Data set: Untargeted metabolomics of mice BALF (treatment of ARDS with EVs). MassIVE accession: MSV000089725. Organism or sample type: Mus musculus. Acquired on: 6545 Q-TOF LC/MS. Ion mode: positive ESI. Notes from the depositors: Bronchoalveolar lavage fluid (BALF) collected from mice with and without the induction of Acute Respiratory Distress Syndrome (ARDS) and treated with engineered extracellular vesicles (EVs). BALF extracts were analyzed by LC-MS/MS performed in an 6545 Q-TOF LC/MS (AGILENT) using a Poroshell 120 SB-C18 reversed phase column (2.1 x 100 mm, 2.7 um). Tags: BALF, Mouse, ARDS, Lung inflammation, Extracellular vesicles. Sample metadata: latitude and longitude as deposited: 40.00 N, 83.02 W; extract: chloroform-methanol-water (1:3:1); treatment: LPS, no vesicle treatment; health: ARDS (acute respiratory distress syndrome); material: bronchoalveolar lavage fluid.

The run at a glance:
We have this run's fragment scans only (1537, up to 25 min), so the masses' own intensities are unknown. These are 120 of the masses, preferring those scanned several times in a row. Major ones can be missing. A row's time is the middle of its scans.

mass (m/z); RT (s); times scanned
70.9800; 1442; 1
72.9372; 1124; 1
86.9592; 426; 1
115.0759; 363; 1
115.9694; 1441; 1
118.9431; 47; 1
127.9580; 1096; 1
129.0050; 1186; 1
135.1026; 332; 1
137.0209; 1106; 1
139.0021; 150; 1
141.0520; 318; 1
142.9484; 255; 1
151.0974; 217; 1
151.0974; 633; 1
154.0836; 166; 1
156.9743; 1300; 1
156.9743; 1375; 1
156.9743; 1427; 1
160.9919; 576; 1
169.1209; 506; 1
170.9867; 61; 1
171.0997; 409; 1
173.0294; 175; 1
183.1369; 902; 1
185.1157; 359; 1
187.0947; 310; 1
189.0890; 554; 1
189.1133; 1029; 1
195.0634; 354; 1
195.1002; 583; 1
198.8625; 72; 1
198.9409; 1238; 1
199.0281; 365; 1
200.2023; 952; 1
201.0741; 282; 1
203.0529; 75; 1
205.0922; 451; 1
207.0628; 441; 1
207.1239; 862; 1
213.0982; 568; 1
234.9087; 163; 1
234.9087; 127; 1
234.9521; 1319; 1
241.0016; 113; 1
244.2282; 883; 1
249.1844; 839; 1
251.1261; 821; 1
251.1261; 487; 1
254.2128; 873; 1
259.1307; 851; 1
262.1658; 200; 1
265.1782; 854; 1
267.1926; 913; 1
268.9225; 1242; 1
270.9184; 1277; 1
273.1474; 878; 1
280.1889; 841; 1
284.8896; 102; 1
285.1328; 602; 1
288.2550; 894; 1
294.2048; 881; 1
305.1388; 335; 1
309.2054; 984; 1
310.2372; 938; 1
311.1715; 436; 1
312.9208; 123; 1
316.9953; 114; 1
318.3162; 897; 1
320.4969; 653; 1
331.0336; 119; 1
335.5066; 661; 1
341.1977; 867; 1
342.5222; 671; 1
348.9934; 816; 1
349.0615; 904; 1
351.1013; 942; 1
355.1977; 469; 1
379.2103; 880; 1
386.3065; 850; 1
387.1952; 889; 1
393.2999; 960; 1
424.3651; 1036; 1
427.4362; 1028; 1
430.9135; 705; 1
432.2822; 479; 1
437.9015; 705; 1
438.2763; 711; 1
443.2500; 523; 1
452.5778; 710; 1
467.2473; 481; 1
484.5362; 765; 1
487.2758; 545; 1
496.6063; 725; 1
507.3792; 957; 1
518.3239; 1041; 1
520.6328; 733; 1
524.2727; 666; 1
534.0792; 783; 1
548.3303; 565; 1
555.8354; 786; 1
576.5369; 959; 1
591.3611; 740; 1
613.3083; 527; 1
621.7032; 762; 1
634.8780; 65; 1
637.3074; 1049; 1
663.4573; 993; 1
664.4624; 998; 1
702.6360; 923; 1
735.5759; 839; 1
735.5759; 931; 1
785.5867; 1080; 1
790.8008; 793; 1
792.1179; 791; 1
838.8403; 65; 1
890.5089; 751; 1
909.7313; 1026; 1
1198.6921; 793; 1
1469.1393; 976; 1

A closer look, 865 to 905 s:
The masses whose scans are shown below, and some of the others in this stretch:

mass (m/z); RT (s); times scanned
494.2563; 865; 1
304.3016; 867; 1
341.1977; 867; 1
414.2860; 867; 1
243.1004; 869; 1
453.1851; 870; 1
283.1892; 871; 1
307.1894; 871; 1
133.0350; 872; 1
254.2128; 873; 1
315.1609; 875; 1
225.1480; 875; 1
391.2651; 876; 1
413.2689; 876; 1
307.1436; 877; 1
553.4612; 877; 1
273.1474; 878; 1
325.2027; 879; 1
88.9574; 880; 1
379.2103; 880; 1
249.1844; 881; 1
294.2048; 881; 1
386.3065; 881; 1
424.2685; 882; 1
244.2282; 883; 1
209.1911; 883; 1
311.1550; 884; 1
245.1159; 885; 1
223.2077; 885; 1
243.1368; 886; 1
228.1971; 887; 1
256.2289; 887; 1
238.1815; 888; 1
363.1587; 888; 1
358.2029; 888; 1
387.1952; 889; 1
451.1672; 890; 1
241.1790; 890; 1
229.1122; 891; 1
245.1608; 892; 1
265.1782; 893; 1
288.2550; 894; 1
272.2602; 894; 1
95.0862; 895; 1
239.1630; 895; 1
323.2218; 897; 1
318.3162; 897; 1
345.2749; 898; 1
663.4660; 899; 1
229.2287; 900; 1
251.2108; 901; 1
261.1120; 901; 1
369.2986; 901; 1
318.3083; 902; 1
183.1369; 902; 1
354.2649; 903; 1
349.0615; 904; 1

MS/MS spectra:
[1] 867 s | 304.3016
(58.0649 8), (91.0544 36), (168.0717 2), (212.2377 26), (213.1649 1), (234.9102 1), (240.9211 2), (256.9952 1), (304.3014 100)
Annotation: [M]+ of C21H38N: Benzododecinium, CCCCCCCCCCCC[N+](C)(C)Cc1ccccc1, or an isomer much like it. Estimated probability 0.96. Likely class: Benzene and substituted derivatives.
Peak formulas, by exact mass: 304.3014 precursor; 212.2377 C14H30N+ (loss of C7H8); 91.0544 C7H7+; 58.0649 C3H8N+

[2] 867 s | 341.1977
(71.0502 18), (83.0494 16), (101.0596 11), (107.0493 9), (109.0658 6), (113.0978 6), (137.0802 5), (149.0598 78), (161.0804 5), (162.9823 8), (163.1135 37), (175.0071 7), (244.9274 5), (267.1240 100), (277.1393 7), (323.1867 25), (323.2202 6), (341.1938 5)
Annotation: Likely formula C18H28O6 ([M+H]+, ion C18H29O6+). Estimated probability 0.96. Likely class: Benzene and substituted derivatives.
Peak formulas, by exact mass: 341.1938 precursor; 323.1867 C18H27O5+ (loss of H2O); 267.1240 C14H19O5+ (loss of C4H10O); 161.0804 C7H13O4+ (loss of C11H16O2); 149.0598 C9H9O2+ (loss of C9H20O4); 137.0802 C5H13O4+; 109.0658 C7H9O+; 107.0493 C7H7O+; 101.0596 C5H9O2+; 83.0494 C5H7O+; 71.0502 C4H7O+
Structure candidates for C18H28O6 [M+H]+, most likely first: CC(C)(C)c1cc(CCC(=O)OCC(CO)(CO)CO)ccc1O (in silico) (0.21); none of these (0.79)

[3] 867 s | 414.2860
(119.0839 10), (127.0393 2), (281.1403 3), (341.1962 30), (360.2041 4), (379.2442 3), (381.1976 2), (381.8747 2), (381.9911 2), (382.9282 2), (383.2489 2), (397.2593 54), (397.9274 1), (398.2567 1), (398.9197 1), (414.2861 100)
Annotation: Neutral losses: NH3 to 397.2593. Candidate ion formulas, none certain: C22H40NO6+ 0.61. The first would be C22H36O6 as [M+NH4]+. Under C22H40NO6+: peaks explained: 397.2593 C22H37O6+, 341.1962 C18H29O6+, 127.0393 C6H7O3+.

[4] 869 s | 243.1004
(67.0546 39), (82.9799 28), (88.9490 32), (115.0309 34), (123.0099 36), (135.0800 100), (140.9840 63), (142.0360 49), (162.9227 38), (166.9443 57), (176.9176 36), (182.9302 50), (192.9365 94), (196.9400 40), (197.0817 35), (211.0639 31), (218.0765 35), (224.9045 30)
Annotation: No confident match or formula.

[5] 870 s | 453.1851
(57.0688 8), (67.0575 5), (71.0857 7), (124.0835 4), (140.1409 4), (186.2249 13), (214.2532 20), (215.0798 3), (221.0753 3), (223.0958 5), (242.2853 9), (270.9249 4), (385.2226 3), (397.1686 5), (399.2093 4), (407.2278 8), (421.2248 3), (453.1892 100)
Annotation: No annotation.

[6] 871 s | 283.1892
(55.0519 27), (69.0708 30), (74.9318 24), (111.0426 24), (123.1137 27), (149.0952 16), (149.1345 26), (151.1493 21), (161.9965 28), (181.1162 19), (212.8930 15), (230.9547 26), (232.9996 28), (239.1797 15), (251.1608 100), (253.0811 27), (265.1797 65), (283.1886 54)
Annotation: Ion formula probably C14H28NaO4+.

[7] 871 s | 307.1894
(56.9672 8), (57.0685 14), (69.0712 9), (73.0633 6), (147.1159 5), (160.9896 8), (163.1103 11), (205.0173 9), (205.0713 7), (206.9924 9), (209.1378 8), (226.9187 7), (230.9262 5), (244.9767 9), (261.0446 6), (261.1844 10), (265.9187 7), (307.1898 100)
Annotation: Ion formula probably C18H27O4+. This spectrum alone may not be enough to confirm it.

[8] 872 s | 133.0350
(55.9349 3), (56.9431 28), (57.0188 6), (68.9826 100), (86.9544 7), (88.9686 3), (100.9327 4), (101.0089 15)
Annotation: Reads as magnesium adduct ion (MgC3H9O4+). Estimated probability 0.74.

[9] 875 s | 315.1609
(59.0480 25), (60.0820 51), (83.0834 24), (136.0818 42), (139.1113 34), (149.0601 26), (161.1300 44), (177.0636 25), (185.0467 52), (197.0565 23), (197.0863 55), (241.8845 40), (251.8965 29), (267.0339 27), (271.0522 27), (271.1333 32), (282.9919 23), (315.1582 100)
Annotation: Unassigned.

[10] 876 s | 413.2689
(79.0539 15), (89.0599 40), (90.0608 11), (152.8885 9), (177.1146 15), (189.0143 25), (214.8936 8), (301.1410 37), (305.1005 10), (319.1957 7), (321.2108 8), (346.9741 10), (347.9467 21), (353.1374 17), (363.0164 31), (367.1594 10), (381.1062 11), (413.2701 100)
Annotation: Composition C24H38NaO4+; not identified further. This scan alone may not settle the call.

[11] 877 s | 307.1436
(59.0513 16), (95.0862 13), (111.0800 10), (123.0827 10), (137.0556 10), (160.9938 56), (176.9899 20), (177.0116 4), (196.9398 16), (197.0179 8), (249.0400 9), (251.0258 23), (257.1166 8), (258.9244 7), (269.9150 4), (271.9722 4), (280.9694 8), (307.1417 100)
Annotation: Composition C17H20N2NaO2+; not identified further. Another ion of the same compound would help confirm this.

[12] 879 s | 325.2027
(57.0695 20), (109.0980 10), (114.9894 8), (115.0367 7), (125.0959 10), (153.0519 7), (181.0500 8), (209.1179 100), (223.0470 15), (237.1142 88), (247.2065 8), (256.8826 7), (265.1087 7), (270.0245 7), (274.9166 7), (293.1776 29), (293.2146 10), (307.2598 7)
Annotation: Likely formula C18H28O5 ([M+H]+, ion C18H29O5+). This scan alone may not settle the call. Estimated probability 0.77.
Peak formulas, by exact mass: 247.2065 C17H27O+ (loss of CH2O4); 237.1142 C13H17O4+ (loss of C5H12O); 209.1179 C12H17O3+ (loss of C6H12O2); 181.0500 C9H9O4+ (loss of C9H20O); 125.0959 C8H13O+; 57.0695 C4H9+

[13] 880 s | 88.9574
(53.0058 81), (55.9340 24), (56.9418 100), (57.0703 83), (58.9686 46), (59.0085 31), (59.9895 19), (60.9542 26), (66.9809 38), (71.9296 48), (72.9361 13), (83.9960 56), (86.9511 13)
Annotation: Neutral losses: NH3 to 71.9296.

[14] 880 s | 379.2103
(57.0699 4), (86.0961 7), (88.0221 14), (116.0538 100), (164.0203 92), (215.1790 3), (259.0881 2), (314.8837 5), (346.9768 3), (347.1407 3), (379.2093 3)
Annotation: Candidate ion formulas, none certain: C17H35N2O3S2+ 0.24.

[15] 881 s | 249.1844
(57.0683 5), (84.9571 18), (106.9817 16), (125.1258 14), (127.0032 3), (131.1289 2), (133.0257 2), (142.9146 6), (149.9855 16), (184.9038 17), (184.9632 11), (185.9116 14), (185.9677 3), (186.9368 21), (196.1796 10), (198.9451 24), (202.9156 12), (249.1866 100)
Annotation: No annotation.

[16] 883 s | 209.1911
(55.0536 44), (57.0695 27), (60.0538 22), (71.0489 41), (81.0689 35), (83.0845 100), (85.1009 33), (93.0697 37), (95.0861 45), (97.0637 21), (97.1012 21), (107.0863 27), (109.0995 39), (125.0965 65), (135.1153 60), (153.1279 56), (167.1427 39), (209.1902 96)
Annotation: Likely formula C14H24O ([M+H]+, ion C14H25O+). Estimated probability 0.85.
Peak formulas, by exact mass: 209.1902 precursor; 167.1427 C11H19O+ (loss of C3H6); 153.1279 C10H17O+ (loss of C4H8); 125.0965 C8H13O+ (loss of C6H12); 107.0863 C8H11+ (loss of C6H14O); 97.1012 C7H13+ (loss of C7H12O); 95.0861 C7H11+ (loss of C7H14O); 93.0697 C7H9+ (loss of C7H16O); 85.1009 C6H13+ (loss of C8H12O); 83.0845 C6H11+ (loss of C8H14O); 81.0689 C6H9+ (loss of C8H16O); 71.0489 C4H7O+ (loss of C10H18); 57.0695 C4H9+ (loss of C10H16O); 55.0536 C4H7+ (loss of C10H18O)

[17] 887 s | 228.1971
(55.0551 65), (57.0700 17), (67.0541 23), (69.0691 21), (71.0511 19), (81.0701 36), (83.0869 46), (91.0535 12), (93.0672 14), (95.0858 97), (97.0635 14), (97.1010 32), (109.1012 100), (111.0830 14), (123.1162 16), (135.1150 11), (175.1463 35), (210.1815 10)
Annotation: Composition C13H26NO2+; not identified further. Estimated probability 1.00.
Peak formulas, by exact mass: 123.1162 C9H15+ (loss of C4H11NO2); 109.1012 C8H13+ (loss of C5H13NO2); 97.1010 C7H13+ (loss of C6H13NO2); 95.0858 C7H11+ (loss of C6H15NO2); 91.0535 C7H7+; 83.0869 C6H11+ (loss of C7H15NO2); 81.0701 C6H9+ (loss of C7H17NO2); 69.0691 C5H9+ (loss of C8H17NO2); 67.0541 C5H7+ (loss of C8H19NO2); 57.0700 C4H9+ (loss of C9H17NO2); 55.0551 C4H7+ (loss of C9H19NO2)

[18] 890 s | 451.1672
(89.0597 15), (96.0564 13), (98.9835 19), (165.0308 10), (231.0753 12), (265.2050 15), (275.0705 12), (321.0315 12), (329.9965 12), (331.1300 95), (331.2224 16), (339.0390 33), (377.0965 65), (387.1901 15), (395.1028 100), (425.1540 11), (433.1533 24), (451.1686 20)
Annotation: Neutral losses: C4H8 to 395.1028.

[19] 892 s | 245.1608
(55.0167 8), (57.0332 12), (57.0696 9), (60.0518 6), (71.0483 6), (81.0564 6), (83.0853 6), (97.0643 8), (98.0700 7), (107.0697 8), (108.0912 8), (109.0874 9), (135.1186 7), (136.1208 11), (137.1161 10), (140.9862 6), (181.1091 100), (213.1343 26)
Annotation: Neutral losses: CH4O to 213.1343. Candidate ion formulas, none certain: C10H21N4O3+ 0.11.

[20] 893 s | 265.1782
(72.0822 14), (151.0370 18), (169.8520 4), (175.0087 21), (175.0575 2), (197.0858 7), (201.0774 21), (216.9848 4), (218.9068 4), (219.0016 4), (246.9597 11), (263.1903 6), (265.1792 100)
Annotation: Ion formula probably C14H26NaO3+. Another ion of the same compound would help confirm this.

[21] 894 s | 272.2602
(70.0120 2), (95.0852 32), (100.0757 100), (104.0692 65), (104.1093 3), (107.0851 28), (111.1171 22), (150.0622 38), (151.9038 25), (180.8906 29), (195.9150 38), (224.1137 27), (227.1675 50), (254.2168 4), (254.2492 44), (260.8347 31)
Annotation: Likely formula C16H33NO2 ([M+H]+, ion C16H34NO2+).

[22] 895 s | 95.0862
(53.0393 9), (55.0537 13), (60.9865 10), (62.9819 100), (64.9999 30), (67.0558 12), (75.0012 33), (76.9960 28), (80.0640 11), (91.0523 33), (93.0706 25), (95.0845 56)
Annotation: Ion formula probably C7H11+. Much of the strong signal is not assigned to this ion.

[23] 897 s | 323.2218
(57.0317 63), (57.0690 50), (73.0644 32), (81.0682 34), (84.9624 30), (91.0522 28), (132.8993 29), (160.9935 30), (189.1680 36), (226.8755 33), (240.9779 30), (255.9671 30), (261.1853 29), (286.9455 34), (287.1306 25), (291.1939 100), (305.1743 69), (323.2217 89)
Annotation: Neutral losses: CH4O to 291.1939.

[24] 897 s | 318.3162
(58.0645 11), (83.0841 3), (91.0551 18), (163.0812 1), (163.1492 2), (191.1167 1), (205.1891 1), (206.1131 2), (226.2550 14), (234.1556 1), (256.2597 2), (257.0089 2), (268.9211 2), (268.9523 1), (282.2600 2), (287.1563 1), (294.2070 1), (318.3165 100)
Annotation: Candidate ion formulas, none certain: C22H40N+ 0.65. Under C22H40N+: fragments: 226.2550 C15H32N+, 163.1492 C12H19+, 91.0551 C7H7+, 58.0645 C3H8N+.

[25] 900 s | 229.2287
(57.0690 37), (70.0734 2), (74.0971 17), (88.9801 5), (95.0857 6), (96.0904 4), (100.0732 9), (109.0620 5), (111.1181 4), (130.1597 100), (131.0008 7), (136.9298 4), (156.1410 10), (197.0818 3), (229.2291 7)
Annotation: Likely formula C13H28N2O ([M+H]+, ion C13H29N2O+). Estimated probability 0.96.
Peak formulas, by exact mass: 229.2291 precursor; 130.1597 C8H20N+ (loss of C5H9NO); 95.0857 C7H11+; 74.0971 C4H12N+ (loss of C9H17NO); 57.0690 C4H9+ (loss of C9H20N2O)
Structure candidates for C13H28N2O [M+H]+, most likely first: 1,1,3-tributylurea, CCCCNC(=O)N(CCCC)CCCC (0.28); none of these (0.72)

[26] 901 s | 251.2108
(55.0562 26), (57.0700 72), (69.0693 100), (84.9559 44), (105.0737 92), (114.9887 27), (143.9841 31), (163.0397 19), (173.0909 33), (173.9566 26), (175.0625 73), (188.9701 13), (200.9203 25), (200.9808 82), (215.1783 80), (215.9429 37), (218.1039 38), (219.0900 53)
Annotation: Elutes with scan 25, and the two masses fit one molecule, C13H28N2O, as [M+H]+ there and [M+Na]+ here. That would make the ion C13H28N2NaO+.

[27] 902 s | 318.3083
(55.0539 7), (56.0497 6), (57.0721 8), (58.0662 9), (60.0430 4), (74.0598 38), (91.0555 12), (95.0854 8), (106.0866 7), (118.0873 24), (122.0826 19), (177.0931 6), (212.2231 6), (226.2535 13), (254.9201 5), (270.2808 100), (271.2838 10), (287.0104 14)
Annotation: Not annotated.

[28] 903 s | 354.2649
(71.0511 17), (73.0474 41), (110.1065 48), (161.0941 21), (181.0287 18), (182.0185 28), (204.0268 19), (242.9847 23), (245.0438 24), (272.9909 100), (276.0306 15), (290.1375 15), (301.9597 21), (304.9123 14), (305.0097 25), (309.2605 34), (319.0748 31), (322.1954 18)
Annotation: Ion formula probably C20H36NO4+. This scan alone may not settle the call. Much of the strong signal is not assigned to this ion.

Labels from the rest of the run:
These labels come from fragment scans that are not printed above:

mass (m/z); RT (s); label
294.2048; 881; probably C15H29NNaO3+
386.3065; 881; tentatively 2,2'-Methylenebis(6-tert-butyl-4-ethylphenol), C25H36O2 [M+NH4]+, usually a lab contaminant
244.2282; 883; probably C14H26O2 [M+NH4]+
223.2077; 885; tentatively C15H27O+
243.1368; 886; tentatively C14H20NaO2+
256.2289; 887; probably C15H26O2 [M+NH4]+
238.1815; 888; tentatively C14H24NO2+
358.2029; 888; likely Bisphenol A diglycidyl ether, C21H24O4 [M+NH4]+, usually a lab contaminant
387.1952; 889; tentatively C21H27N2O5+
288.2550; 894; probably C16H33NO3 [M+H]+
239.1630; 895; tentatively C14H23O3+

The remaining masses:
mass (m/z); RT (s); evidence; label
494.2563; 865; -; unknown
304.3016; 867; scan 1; Benzododecinium or an isomer, C21H38N [M]+, usually a lab contaminant
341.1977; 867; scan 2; probably C18H28O6 [M+H]+
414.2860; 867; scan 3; unknown
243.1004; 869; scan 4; unknown
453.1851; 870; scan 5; unknown
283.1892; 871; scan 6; tentatively C14H28NaO4+
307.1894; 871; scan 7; tentatively C18H27O4+
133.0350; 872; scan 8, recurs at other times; probably a magnesium adduct ion (perhaps background, or a peak's tail)
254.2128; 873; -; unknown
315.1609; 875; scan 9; unknown
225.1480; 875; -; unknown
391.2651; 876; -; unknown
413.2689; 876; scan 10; probably C24H38NaO4+
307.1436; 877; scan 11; probably C17H20N2NaO2+
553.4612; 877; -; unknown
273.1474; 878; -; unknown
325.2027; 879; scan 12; probably C18H28O5 [M+H]+
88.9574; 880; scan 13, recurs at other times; unknown (perhaps background, or a peak's tail)
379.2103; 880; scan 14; unknown
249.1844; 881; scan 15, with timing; probably [M+Na]+ of the molecule that gives 244.2282 (C14H26O2)
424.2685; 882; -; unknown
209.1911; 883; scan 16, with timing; probably [M+H-H2O]+ of the molecule that gives 244.2282 (C14H26O2)
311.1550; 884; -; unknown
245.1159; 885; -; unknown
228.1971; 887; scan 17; C13H26NO2+
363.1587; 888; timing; probably [M+Na]+ of the molecule that gives 358.2029 (likely Bisphenol A diglycidyl ether), usually a lab contaminant
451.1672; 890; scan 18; unknown
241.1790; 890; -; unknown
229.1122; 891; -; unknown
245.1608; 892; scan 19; unknown
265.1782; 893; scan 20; tentatively C14H26NaO3+
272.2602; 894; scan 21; probably C16H33NO2 [M+H]+
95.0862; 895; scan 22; tentatively C7H11+ (the spectrum may be mixed)
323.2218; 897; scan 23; unknown
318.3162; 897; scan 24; unknown
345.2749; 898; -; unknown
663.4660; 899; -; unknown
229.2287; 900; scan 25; probably C13H28N2O [M+H]+
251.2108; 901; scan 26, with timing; probably [M+Na]+ of the molecule that gives 229.2287 (C13H28N2O)
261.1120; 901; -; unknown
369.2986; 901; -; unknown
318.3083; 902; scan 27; unknown
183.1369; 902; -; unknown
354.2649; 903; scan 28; tentatively C20H36NO4+ (the spectrum may be mixed)
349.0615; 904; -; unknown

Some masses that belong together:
- At 883 s, 3 masses probably come from one molecule, C14H26O2: 244.2282 [M+NH4]+, 249.1844 [M+Na]+ and 209.1911 [M+H-H2O]+.
- At 888 s, 2 masses probably come from one molecule, likely Bisphenol A diglycidyl ether (C21H24O4), usually a lab contaminant: 358.2029 [M+NH4]+ and 363.1587 [M+Na]+.
- At 900 s, 2 masses probably come from one molecule, C13H28N2O: 229.2287 [M+H]+ and 251.2108 [M+Na]+.